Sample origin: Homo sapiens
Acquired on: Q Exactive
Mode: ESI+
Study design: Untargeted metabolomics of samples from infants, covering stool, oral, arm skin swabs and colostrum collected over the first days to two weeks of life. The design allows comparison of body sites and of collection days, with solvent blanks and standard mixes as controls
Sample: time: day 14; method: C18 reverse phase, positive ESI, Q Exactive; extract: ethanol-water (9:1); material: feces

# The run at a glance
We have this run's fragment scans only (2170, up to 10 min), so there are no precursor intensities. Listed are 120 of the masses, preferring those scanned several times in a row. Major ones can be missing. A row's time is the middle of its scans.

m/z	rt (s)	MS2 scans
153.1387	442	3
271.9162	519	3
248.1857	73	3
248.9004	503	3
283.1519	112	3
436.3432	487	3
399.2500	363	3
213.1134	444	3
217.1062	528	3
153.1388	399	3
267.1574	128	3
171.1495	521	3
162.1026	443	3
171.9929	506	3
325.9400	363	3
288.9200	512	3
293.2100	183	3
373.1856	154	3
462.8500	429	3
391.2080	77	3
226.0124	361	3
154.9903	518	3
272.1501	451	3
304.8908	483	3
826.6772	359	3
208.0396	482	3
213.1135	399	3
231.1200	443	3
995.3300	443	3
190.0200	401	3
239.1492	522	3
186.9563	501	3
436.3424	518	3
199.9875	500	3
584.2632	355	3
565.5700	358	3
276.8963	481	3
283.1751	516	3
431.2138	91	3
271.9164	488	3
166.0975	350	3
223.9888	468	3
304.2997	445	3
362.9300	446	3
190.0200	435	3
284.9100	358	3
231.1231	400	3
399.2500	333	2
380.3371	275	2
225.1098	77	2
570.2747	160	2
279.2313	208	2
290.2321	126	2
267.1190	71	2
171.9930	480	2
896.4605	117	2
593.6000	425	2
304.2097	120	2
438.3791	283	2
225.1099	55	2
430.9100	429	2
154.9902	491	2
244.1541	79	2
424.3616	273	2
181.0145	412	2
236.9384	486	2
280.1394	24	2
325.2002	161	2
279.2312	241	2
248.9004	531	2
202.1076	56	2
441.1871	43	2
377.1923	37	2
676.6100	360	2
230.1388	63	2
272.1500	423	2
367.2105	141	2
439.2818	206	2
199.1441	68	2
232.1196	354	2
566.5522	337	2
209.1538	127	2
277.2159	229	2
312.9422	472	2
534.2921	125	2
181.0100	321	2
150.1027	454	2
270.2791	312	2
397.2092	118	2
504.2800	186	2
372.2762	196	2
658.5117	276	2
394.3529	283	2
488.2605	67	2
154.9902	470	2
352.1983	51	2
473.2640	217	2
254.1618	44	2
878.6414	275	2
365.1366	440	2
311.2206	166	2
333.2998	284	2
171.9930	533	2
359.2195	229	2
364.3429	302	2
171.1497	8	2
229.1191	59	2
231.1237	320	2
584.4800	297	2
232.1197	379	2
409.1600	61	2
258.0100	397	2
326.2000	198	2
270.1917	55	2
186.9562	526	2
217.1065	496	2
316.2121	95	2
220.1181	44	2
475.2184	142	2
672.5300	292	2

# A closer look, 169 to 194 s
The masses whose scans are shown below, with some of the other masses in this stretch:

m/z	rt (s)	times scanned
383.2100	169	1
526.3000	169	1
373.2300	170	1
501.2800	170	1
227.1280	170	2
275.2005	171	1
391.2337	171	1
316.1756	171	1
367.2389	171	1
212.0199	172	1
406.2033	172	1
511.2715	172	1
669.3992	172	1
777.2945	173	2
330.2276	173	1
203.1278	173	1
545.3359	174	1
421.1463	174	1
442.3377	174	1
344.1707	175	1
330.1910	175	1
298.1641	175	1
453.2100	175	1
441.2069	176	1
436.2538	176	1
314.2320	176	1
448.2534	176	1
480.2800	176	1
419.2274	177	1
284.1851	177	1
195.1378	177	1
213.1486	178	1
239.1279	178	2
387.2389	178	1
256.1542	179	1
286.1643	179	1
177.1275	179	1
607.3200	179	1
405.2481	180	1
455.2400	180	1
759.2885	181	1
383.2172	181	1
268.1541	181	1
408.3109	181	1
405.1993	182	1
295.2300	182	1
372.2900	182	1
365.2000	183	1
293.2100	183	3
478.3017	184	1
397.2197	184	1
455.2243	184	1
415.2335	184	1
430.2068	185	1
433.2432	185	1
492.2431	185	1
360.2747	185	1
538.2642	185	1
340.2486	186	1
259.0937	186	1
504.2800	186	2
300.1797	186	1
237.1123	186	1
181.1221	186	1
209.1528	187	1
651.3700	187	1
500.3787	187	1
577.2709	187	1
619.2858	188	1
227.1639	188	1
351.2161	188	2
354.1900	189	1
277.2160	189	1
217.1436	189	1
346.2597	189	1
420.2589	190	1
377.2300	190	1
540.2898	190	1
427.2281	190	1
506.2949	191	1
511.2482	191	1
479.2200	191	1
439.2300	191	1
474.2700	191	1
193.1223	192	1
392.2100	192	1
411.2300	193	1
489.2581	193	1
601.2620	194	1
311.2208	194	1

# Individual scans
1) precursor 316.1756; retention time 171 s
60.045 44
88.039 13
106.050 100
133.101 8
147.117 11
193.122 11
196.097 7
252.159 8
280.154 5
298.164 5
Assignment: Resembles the [M+H]+ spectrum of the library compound (CCCCCCCCCC(=O)N=C(CO)C(=O)O, m/z 258.1700); the precursor differs by +C2H2O2. That gives C15H25NO6 ([M+H]+). The link is tentative.
Peak formulas, by exact mass: 60.045 C2H6NO+; 88.039 C3H6NO2+; 106.050 C3H8NO3+; 193.122 C12H17O2+

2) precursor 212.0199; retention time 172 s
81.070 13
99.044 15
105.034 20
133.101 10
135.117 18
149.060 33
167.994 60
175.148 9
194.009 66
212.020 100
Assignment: C9H10NOS2+; most likely C9H9NOS2 as [M+H]+. No structure assigned. Confidence 0.81.
Peak formulas, by exact mass: 81.070 C6H9+; 105.034 C7H5O+; 167.994 C7H6NS2+; 194.009 C9H8NS2+; 212.020 precursor
Possible structures for C9H9NOS2 [M+H]+ (probability): 2-(1,3-benzothiazol-2-ylsulfanyl)ethanol, OCCSc1nc2ccccc2s1, p=49%; 1-(1,3-benzothiazol-2-ylsulfanyl)ethanol, CC(O)Sc1nc2ccccc2s1, p=4%; not listed, p=47%

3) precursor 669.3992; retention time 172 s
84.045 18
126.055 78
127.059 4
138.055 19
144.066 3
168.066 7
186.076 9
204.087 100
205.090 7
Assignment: Best ion formula, uncertain: C34H57N2O11+. Confidence 0.65.
Peak formulas, by exact mass: 84.045 C4H6NO+; 126.055 C6H8NO2+; 138.055 C7H8NO2+; 168.066 C8H10NO3+; 186.076 C8H12NO4+; 204.087 C8H14NO5+
Possible structures for C34H56N2O11 [M+H]+ (probability): CC(=O)NC1C(OC2CCC3(C)C(C2)CC(O)C2C3CC(O)C3(C)C(C(C)CCC(=O)NCC(=O)O)CCC23)OC(CO)C(O)C1O, p=16%; not listed, p=84%

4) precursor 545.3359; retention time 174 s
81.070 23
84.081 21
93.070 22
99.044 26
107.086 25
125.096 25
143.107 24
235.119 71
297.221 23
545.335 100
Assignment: By mass alone: 143.107 C8H15O2+, 107.086 C8H11+, 93.070 C7H9+, 84.081 C5H10N+, 81.070 C6H9+. Often a marker: 84.081 (lysine or pipecolate immonium); isomers are possible. Ranked ion formulas (unconfirmed): C27H50N2O7P+, score 0.10.

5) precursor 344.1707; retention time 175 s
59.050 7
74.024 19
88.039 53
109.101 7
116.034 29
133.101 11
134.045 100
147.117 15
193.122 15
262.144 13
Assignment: C16H26NO7+; most likely C16H25NO7 as [M+H]+. No structure assigned. Confidence 0.99. Likely class: Carboxylic acids and derivatives.
Peak formulas, by exact mass: 59.050 C3H7O+; 74.024 C2H4NO2+; 88.039 C3H6NO2+; 109.101 C8H13+; 116.034 C4H6NO3+; 133.101 C10H13+; 134.045 C4H8NO4+; 147.117 C11H15+; 193.122 C12H17O2+; 262.144 C15H20NO3+

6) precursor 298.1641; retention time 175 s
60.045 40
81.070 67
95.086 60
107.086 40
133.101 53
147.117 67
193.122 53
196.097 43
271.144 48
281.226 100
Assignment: Comes out with scan 1, and together they fit one molecule, C15H25NO6, as [M+H]+ there and [M+H-H2O]+ here. The ion is then C15H24NO5+.
Peak formulas, by exact mass: 60.045 C2H6NO+; 81.070 C6H9+; 95.086 C7H11+; 107.086 C8H11+; 133.101 C10H13+; 147.117 C11H15+; 193.122 C12H17O2+; 196.097 C10H14NO3+

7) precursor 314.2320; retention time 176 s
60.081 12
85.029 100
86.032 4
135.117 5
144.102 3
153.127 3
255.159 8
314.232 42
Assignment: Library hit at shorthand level: CAR 10:1 | C17H32NO4 | [M]+. Compound class: acylcarnitine.
Peak formulas, by exact mass: 60.081 C3H10N+; 85.029 C4H5O2+; 135.117 C10H15+; 153.127 C10H17O+; 255.159 C14H23O4+; 314.232 precursor

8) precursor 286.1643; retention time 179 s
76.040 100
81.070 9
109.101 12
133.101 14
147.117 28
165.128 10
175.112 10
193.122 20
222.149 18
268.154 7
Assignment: Tentatively the lipid FA 12:2;O2 amide of glycine (C14H23NO5, [M+H]+). Confidence 0.59.
Peak formulas, by exact mass: 76.040 C2H6NO2+; 81.070 C6H9+; 109.101 C8H13+; 133.101 C10H13+; 147.117 C11H15+; 165.128 C11H17O+; 175.112 C12H15O+; 193.122 C12H17O2+; 222.149 C13H20NO2+; 268.154 C14H22NO4+

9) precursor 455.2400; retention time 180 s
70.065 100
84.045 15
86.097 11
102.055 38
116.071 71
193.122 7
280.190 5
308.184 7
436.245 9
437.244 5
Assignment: By mass alone: 116.071 C5H10NO2+, 102.055 C4H8NO2+, 86.097 C5H12N+, 84.045 C4H6NO+, 70.065 C4H8N+. Often a marker: 70.065 (proline immonium); isomers are possible. Ranked ion formulas (unconfirmed): C22H35N2O8+, score 0.15.

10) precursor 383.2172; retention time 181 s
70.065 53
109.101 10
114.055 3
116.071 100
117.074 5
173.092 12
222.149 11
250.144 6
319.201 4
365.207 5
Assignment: Best ion formula, uncertain: C19H31N2O6+. Confidence 0.66.
Peak formulas, by exact mass: 70.065 C4H8N+; 109.101 C8H13+; 116.071 C5H10NO2+; 173.092 C7H13N2O3+; 222.149 C13H20NO2+; 250.144 C14H20NO3+; 365.207 C19H29N2O5+

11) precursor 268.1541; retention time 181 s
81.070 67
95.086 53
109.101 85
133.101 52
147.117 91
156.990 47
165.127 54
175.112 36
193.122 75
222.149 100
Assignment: Appears at about the same time as scan 8, and together they fit one molecule, C14H23NO5, as [M+H]+ there and [M+H-H2O]+ here. So this ion is probably C14H22NO4+.
Peak formulas, by exact mass: 81.070 C6H9+; 95.086 C7H11+; 109.101 C8H13+; 133.101 C10H13+; 147.117 C11H15+; 165.127 C11H17O+; 175.112 C12H15O+; 193.122 C12H17O2+; 222.149 C13H20NO2+

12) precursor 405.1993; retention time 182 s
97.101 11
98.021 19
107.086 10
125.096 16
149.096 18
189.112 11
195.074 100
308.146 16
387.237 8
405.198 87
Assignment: By mass alone: 107.086 C8H11+, 97.101 C7H13+.

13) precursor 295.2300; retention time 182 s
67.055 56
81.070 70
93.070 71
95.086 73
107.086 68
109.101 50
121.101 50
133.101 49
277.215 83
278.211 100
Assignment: By mass alone: 95.086 C7H11+, 93.070 C7H9+, 81.070 C6H9+, 67.055 C5H7+.

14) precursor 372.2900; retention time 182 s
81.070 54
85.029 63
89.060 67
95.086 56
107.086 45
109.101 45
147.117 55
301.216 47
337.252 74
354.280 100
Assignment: Best ion formula, uncertain: C24H38NO2+. Confidence 0.83.
Peak formulas, by exact mass: 81.070 C6H9+; 85.029 C4H5O2+; 95.086 C7H11+; 107.086 C8H11+; 109.101 C8H13+; 147.117 C11H15+; 301.216 C20H29O2+; 337.252 C24H33O+; 354.280 C24H36NO+

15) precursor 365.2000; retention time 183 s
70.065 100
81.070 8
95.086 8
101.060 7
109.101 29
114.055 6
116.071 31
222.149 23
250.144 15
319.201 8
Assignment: By mass alone: 116.071 C5H10NO2+, 114.055 C5H8NO2+, 109.101 C8H13+, 95.086 C7H11+, 81.070 C6H9+, 70.065 C4H8N+. Often a marker: 70.065 (proline immonium); isomers are possible.

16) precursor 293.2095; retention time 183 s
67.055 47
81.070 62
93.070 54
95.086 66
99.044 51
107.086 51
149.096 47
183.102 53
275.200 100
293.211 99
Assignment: The ion is C18H29O3+. This scan alone may not settle the call. Confidence 0.97.
Peak formulas, by exact mass: 67.055 C5H7+; 81.070 C6H9+; 93.070 C7H9+; 95.086 C7H11+; 99.044 C5H7O2+; 107.086 C8H11+; 149.096 C10H13O+; 183.102 C10H15O3+; 275.200 C18H27O2+; 293.211 precursor

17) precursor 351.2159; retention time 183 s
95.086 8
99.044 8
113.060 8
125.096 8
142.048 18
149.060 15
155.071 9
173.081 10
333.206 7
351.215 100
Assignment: C18H32NaO5+; most likely C18H32O5 as [M+Na]+. No structure assigned. Confidence 0.73.
Peak formulas, by exact mass: 95.086 C7H11+; 99.044 C5H7O2+; 113.060 C6H9O2+; 125.096 C8H13O+; 149.060 C9H9O2+; 155.071 C8H11O3+; 173.081 C8H13O4+; 333.206 C18H30NaO4+; 351.215 precursor

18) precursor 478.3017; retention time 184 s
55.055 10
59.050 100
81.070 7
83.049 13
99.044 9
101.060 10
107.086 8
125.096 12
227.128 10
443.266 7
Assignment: C23H44NO9+; most likely C23H40O9 as [M+NH4]+. No structure assigned. Confidence 0.87.
Peak formulas, by exact mass: 55.055 C4H7+; 59.050 C3H7O+; 81.070 C6H9+; 83.049 C5H7O+; 99.044 C5H7O2+; 101.060 C5H9O2+; 107.086 C8H11+; 125.096 C8H13O+; 227.128 C12H19O4+; 443.266 C23H39O8+

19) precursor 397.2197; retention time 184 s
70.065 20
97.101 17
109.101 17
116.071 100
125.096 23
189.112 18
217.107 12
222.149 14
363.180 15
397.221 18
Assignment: By mass alone: 116.071 C5H10NO2+, 109.101 C8H13+, 97.101 C7H13+, 70.065 C4H8N+. Often a marker: 70.065 (proline immonium); isomers are possible.

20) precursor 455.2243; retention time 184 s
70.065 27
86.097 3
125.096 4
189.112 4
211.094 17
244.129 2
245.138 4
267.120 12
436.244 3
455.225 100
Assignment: By mass alone: 86.097 C5H12N+, 70.065 C4H8N+. Often a marker: 70.065 (proline immonium); isomers are possible.

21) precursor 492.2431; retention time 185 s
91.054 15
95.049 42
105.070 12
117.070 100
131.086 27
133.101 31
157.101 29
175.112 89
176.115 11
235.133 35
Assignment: C22H38NO11+; most likely C22H34O11 as [M+NH4]+. No structure assigned. Confidence 0.88.
Peak formulas, by exact mass: 91.054 C7H7+; 95.049 C6H7O+; 105.070 C8H9+; 117.070 C9H9+; 131.086 C10H11+; 133.101 C10H13+; 157.101 C12H13+; 175.112 C12H15O+; 235.133 C14H19O3+

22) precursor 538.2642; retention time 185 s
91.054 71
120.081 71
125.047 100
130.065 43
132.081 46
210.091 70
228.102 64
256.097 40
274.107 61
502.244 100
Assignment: Best ion formula, uncertain: C27H40NO10+. Confidence 0.84.
Peak formulas, by exact mass: 91.054 C7H7+; 120.081 C8H10N+; 125.047 C6H7NO2+•; 130.065 C9H8N+; 132.081 C9H10N+; 210.091 C14H12NO+; 228.102 C14H14NO2+; 256.097 C15H14NO3+; 274.107 C15H16NO4+; 502.244 C27H36NO8+

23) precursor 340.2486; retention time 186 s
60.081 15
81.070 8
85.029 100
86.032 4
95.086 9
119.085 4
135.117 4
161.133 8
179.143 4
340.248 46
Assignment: acylcarnitine; CAR 12:2; C19H33NO4; [M+H]+.
Peak formulas, by exact mass: 60.081 C3H10N+; 81.070 C6H9+; 85.029 C4H5O2+; 95.086 C7H11+; 135.117 C10H15+; 161.133 C12H17+; 340.248 precursor

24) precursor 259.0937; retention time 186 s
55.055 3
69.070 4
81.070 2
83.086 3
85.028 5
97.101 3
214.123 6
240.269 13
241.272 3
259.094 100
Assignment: C13H16NaO4+; most likely C13H16O4 as [M+Na]+. No structure assigned. Confidence 0.82.
Peak formulas, by exact mass: 55.055 C4H7+; 69.070 C5H9+; 81.070 C6H9+; 83.086 C6H11+; 85.028 C4H5O2+; 97.101 C7H13+; 259.094 precursor

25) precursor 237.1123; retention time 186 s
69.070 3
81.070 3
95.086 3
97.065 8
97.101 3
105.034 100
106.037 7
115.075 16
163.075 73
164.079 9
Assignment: Comes out with scan 24, and the two masses fit one molecule, C13H16O4, as [M+Na]+ there and [M+H]+ here. The ion is then C13H17O4+.
Peak formulas, by exact mass: 97.065 C6H9O+; 105.034 C7H5O+; 115.075 C6H11O2+; 163.075 C10H11O2+

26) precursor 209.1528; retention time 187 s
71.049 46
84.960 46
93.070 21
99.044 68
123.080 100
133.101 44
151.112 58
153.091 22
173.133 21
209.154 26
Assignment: C13H21O2+; most likely C13H20O2 as [M+H]+. No structure assigned. Confidence 0.78.
Peak formulas, by exact mass: 71.049 C4H7O+; 93.070 C7H9+; 99.044 C5H7O2+; 123.080 C8H11O+; 133.101 C10H13+; 151.112 C10H15O+; 153.091 C9H13O2+; 173.133 C13H17+; 209.154 precursor
Possible structures for C13H20O2 [M+H]+ (probability): CC(=O)C=CC12OC1(C)CCCC2(C)C, p=11%; 3,5,5-trimethyl-4-(3-oxobutyl)cyclohex-2-en-1-one, CC(=O)CCC1C(C)=CC(=O)CC1(C)C, p=9%; not listed, p=80%

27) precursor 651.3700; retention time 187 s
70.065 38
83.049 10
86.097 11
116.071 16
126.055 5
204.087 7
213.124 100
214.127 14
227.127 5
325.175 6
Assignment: By mass alone: 116.071 C5H10NO2+, 86.097 C5H12N+, 70.065 C4H8N+. Often a marker: 70.065 (proline immonium); isomers are possible.

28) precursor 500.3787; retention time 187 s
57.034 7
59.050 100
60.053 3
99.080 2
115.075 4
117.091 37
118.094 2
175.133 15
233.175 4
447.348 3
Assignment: Likely PPG (8), CC(O)COC(C)COC(C)COC(C)COC(C)COC(C)COC(C)COC(C)CO (C24H50O9, [M+NH4]+). Confidence 0.72.
Peak formulas, by exact mass: 57.034 C3H5O+; 59.050 C3H7O+; 117.091 C6H13O2+; 175.133 C9H19O3+; 233.175 C12H25O4+
Possible structures for C24H50O9 [M+NH4]+ (probability): PPG (8), CC(O)COC(C)COC(C)COC(C)COC(C)COC(C)COC(C)COC(C)CO, p=72%; CC(O)COC(C)COC(C)COC(C)COCC(C)OCC(C)OCC(C)OCC(C)O, p=6%; not listed, p=22%

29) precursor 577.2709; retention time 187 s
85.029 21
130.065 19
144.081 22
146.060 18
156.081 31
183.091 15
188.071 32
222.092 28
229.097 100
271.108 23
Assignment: By mass alone: 156.081 C11H10N+, 144.081 C10H10N+, 130.065 C9H8N+, 85.029 C4H5O2+. Often a marker: 130.065 (indole methylene); isomers are possible.

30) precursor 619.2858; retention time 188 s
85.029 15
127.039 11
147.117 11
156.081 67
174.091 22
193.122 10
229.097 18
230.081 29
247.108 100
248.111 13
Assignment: By mass alone: 156.081 C11H10N+, 147.117 C11H15+, 85.029 C4H5O2+.

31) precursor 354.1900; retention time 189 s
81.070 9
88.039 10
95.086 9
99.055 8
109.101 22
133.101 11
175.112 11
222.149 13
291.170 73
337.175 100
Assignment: The ion is C18H28NO6+. This scan alone may not settle the call.

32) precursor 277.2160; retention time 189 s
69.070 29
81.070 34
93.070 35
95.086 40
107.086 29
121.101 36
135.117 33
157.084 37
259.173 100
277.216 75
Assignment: The ion is C18H29O2+. Confidence 1.00. Likely class: Fatty Acyls. May be an in-source fragment.
Peak formulas, by exact mass: 69.070 C5H9+; 81.070 C6H9+; 93.070 C7H9+; 95.086 C7H11+; 107.086 C8H11+; 121.101 C9H13+; 135.117 C10H15+; 277.216 precursor

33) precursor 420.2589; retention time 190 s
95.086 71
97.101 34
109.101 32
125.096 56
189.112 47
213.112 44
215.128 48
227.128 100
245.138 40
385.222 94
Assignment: Best ion formula, uncertain: C20H38NO8+. This scan alone may not settle the call. Confidence 0.71.
Peak formulas, by exact mass: 95.086 C7H11+; 97.101 C7H13+; 109.101 C8H13+; 125.096 C8H13O+; 189.112 C9H17O4+; 213.112 C11H17O4+; 215.128 C11H19O4+; 227.128 C12H19O4+; 245.138 C12H21O5+; 385.222 C20H33O7+

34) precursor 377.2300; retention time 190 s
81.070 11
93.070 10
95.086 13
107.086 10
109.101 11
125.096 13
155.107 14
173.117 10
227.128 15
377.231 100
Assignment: Best ion formula, uncertain: C22H33O5+. This scan alone may not settle the call. Confidence 0.78.
Peak formulas, by exact mass: 81.070 C6H9+; 93.070 C7H9+; 95.086 C7H11+; 107.086 C8H11+; 109.101 C8H13+; 125.096 C8H13O+; 155.107 C9H15O2+; 173.117 C9H17O3+; 227.128 C12H19O4+; 377.231 precursor

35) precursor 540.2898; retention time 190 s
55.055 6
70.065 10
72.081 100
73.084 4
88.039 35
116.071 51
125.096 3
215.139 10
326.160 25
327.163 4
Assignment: By mass alone: 116.071 C5H10NO2+, 88.039 C3H6NO2+, 72.081 C4H10N+, 70.065 C4H8N+, 55.055 C4H7+.

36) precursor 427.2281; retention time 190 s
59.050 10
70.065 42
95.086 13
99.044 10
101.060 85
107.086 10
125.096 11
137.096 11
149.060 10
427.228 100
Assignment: By mass alone: 137.096 C9H13O+, 107.086 C8H11+, 95.086 C7H11+, 70.065 C4H8N+, 59.050 C3H7O+. Often a marker: 70.065 (proline immonium); isomers are possible. Ranked ion formulas (unconfirmed): C17H35N2O10+, score 0.19.

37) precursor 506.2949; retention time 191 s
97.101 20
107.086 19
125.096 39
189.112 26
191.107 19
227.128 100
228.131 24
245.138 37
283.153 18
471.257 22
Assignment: Best ion formula, uncertain: C24H44NO10+. Confidence 0.56.
Peak formulas, by exact mass: 97.101 C7H13+; 107.086 C8H11+; 125.096 C8H13O+; 189.112 C9H17O4+; 191.107 C12H15O2+; 227.128 C12H19O4+; 245.138 C12H21O5+; 283.153 C15H23O5+; 471.257 C24H39O9+

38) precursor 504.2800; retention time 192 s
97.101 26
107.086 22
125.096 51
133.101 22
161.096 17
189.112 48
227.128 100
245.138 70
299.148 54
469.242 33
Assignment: C24H42NO10+; most likely C24H38O10 as [M+NH4]+. No structure assigned. This scan alone may not settle the call. Confidence 0.85.
Peak formulas, by exact mass: 97.101 C7H13+; 107.086 C8H11+; 125.096 C8H13O+; 133.101 C10H13+; 161.096 C11H13O+; 189.112 C9H17O4+; 227.128 C12H19O4+; 245.138 C12H21O5+; 299.148 C15H23O6+; 469.242 C24H37O9+

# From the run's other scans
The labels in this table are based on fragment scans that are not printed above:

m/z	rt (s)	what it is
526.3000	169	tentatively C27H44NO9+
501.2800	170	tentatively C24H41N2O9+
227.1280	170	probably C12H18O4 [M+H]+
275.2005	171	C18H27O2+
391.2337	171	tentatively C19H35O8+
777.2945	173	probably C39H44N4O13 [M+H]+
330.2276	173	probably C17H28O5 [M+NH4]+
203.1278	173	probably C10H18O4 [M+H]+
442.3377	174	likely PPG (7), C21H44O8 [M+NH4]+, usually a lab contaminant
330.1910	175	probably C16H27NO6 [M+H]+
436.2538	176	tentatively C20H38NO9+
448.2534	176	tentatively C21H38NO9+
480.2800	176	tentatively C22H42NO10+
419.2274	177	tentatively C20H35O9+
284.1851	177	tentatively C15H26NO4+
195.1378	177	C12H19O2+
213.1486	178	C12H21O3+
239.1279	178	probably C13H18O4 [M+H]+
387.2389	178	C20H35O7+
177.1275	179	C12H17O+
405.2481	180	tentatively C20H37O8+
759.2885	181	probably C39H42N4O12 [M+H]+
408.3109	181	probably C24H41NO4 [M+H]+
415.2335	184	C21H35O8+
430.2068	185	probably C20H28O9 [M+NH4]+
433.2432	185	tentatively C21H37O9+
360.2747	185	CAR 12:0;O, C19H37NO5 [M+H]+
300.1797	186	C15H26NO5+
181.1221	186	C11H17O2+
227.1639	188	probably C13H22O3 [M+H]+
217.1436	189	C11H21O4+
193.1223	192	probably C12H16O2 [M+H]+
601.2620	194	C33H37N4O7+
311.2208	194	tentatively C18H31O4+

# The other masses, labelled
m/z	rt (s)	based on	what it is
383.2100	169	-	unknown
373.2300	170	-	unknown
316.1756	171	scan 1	probably C15H25NO6 [M+H]+
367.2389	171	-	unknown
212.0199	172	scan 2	probably C9H9NOS2 [M+H]+
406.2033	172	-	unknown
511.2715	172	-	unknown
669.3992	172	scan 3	tentatively C34H57N2O11+
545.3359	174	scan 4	unknown
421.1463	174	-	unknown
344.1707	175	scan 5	probably C16H25NO7 [M+H]+
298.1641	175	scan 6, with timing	probably [M+H-H2O]+ of the molecule that gives 316.1756 (C15H25NO6)
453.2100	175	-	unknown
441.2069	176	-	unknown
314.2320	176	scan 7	putatively CAR 10:1, C17H32NO4 [M]+
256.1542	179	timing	probably [M+NH4]+ of the molecule that gives 239.1279 (C13H18O4)
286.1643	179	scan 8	tentatively FA 12:2;O2 amide of glycine, C14H23NO5 [M+H]+
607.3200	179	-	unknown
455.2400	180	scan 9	unknown
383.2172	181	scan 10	tentatively C19H31N2O6+
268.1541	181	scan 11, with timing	probably [M+H-H2O]+ of the molecule that gives 286.1643 (tentatively FA 12:2;O2 amide of glycine)
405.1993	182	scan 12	unknown
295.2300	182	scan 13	unknown
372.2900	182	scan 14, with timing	probably [M+H-2H2O]+ of the molecule that gives 408.3109 (C24H41NO4)
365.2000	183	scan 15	unknown
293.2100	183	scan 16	probably C18H29O3+
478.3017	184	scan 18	probably C23H40O9 [M+NH4]+
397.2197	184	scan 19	unknown
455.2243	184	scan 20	unknown
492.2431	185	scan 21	probably C22H34O11 [M+NH4]+
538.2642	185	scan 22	tentatively C27H40NO10+
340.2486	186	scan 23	CAR 12:2, C19H33NO4 [M+H]+
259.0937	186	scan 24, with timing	probably [M+Na]+ of the molecule that gives 237.1123 (C13H16O4)
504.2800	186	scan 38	probably C24H38O10 [M+NH4]+
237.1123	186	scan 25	probably C13H16O4 [M+H]+
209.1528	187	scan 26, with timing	probably [M+H-H2O]+ of the molecule that gives 227.1639 (C13H22O3)
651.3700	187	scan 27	unknown
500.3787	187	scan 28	likely PPG (8), C24H50O9 [M+NH4]+, usually a lab contaminant
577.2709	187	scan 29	unknown
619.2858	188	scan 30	unknown
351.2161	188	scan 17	probably C18H32O5 [M+Na]+
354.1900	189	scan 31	probably C18H28NO6+
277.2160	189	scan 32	C18H29O2+
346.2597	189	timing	probably [M+NH4]+ of the molecule that gives 351.2161 (C18H32O5)
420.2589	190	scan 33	tentatively C20H38NO8+
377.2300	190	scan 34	tentatively C22H33O5+
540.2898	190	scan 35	unknown
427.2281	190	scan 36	unknown
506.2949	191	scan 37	tentatively C24H44NO10+
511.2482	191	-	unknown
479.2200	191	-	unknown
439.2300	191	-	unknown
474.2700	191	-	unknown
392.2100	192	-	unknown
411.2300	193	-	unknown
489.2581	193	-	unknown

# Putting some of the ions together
- At 171 s, 2 masses probably come from one molecule, C15H25NO6: 316.1756 [M+H]+ and 298.1641 [M+H-H2O]+.
- At 178 s, 2 masses probably come from one molecule, C13H18O4: 239.1279 [M+H]+ and 256.1542 [M+NH4]+.
- At 179 s, 2 masses probably come from one molecule, tentatively FA 12:2;O2 amide of glycine (C14H23NO5): 286.1643 [M+H]+ and 268.1541 [M+H-H2O]+.
- At 181 s, 2 masses probably come from one molecule, C24H41NO4: 408.3109 [M+H]+ and 372.2900 [M+H-2H2O]+.
- At 186 s, 2 masses probably come from one molecule, C13H16O4: 237.1123 [M+H]+ and 259.0937 [M+Na]+.
- At 188 s, 2 masses probably come from one molecule, C13H22O3: 227.1639 [M+H]+ and 209.1528 [M+H-H2O]+.
- At 188 s, 2 masses probably come from one molecule, C18H32O5: 351.2161 [M+Na]+ and 346.2597 [M+NH4]+.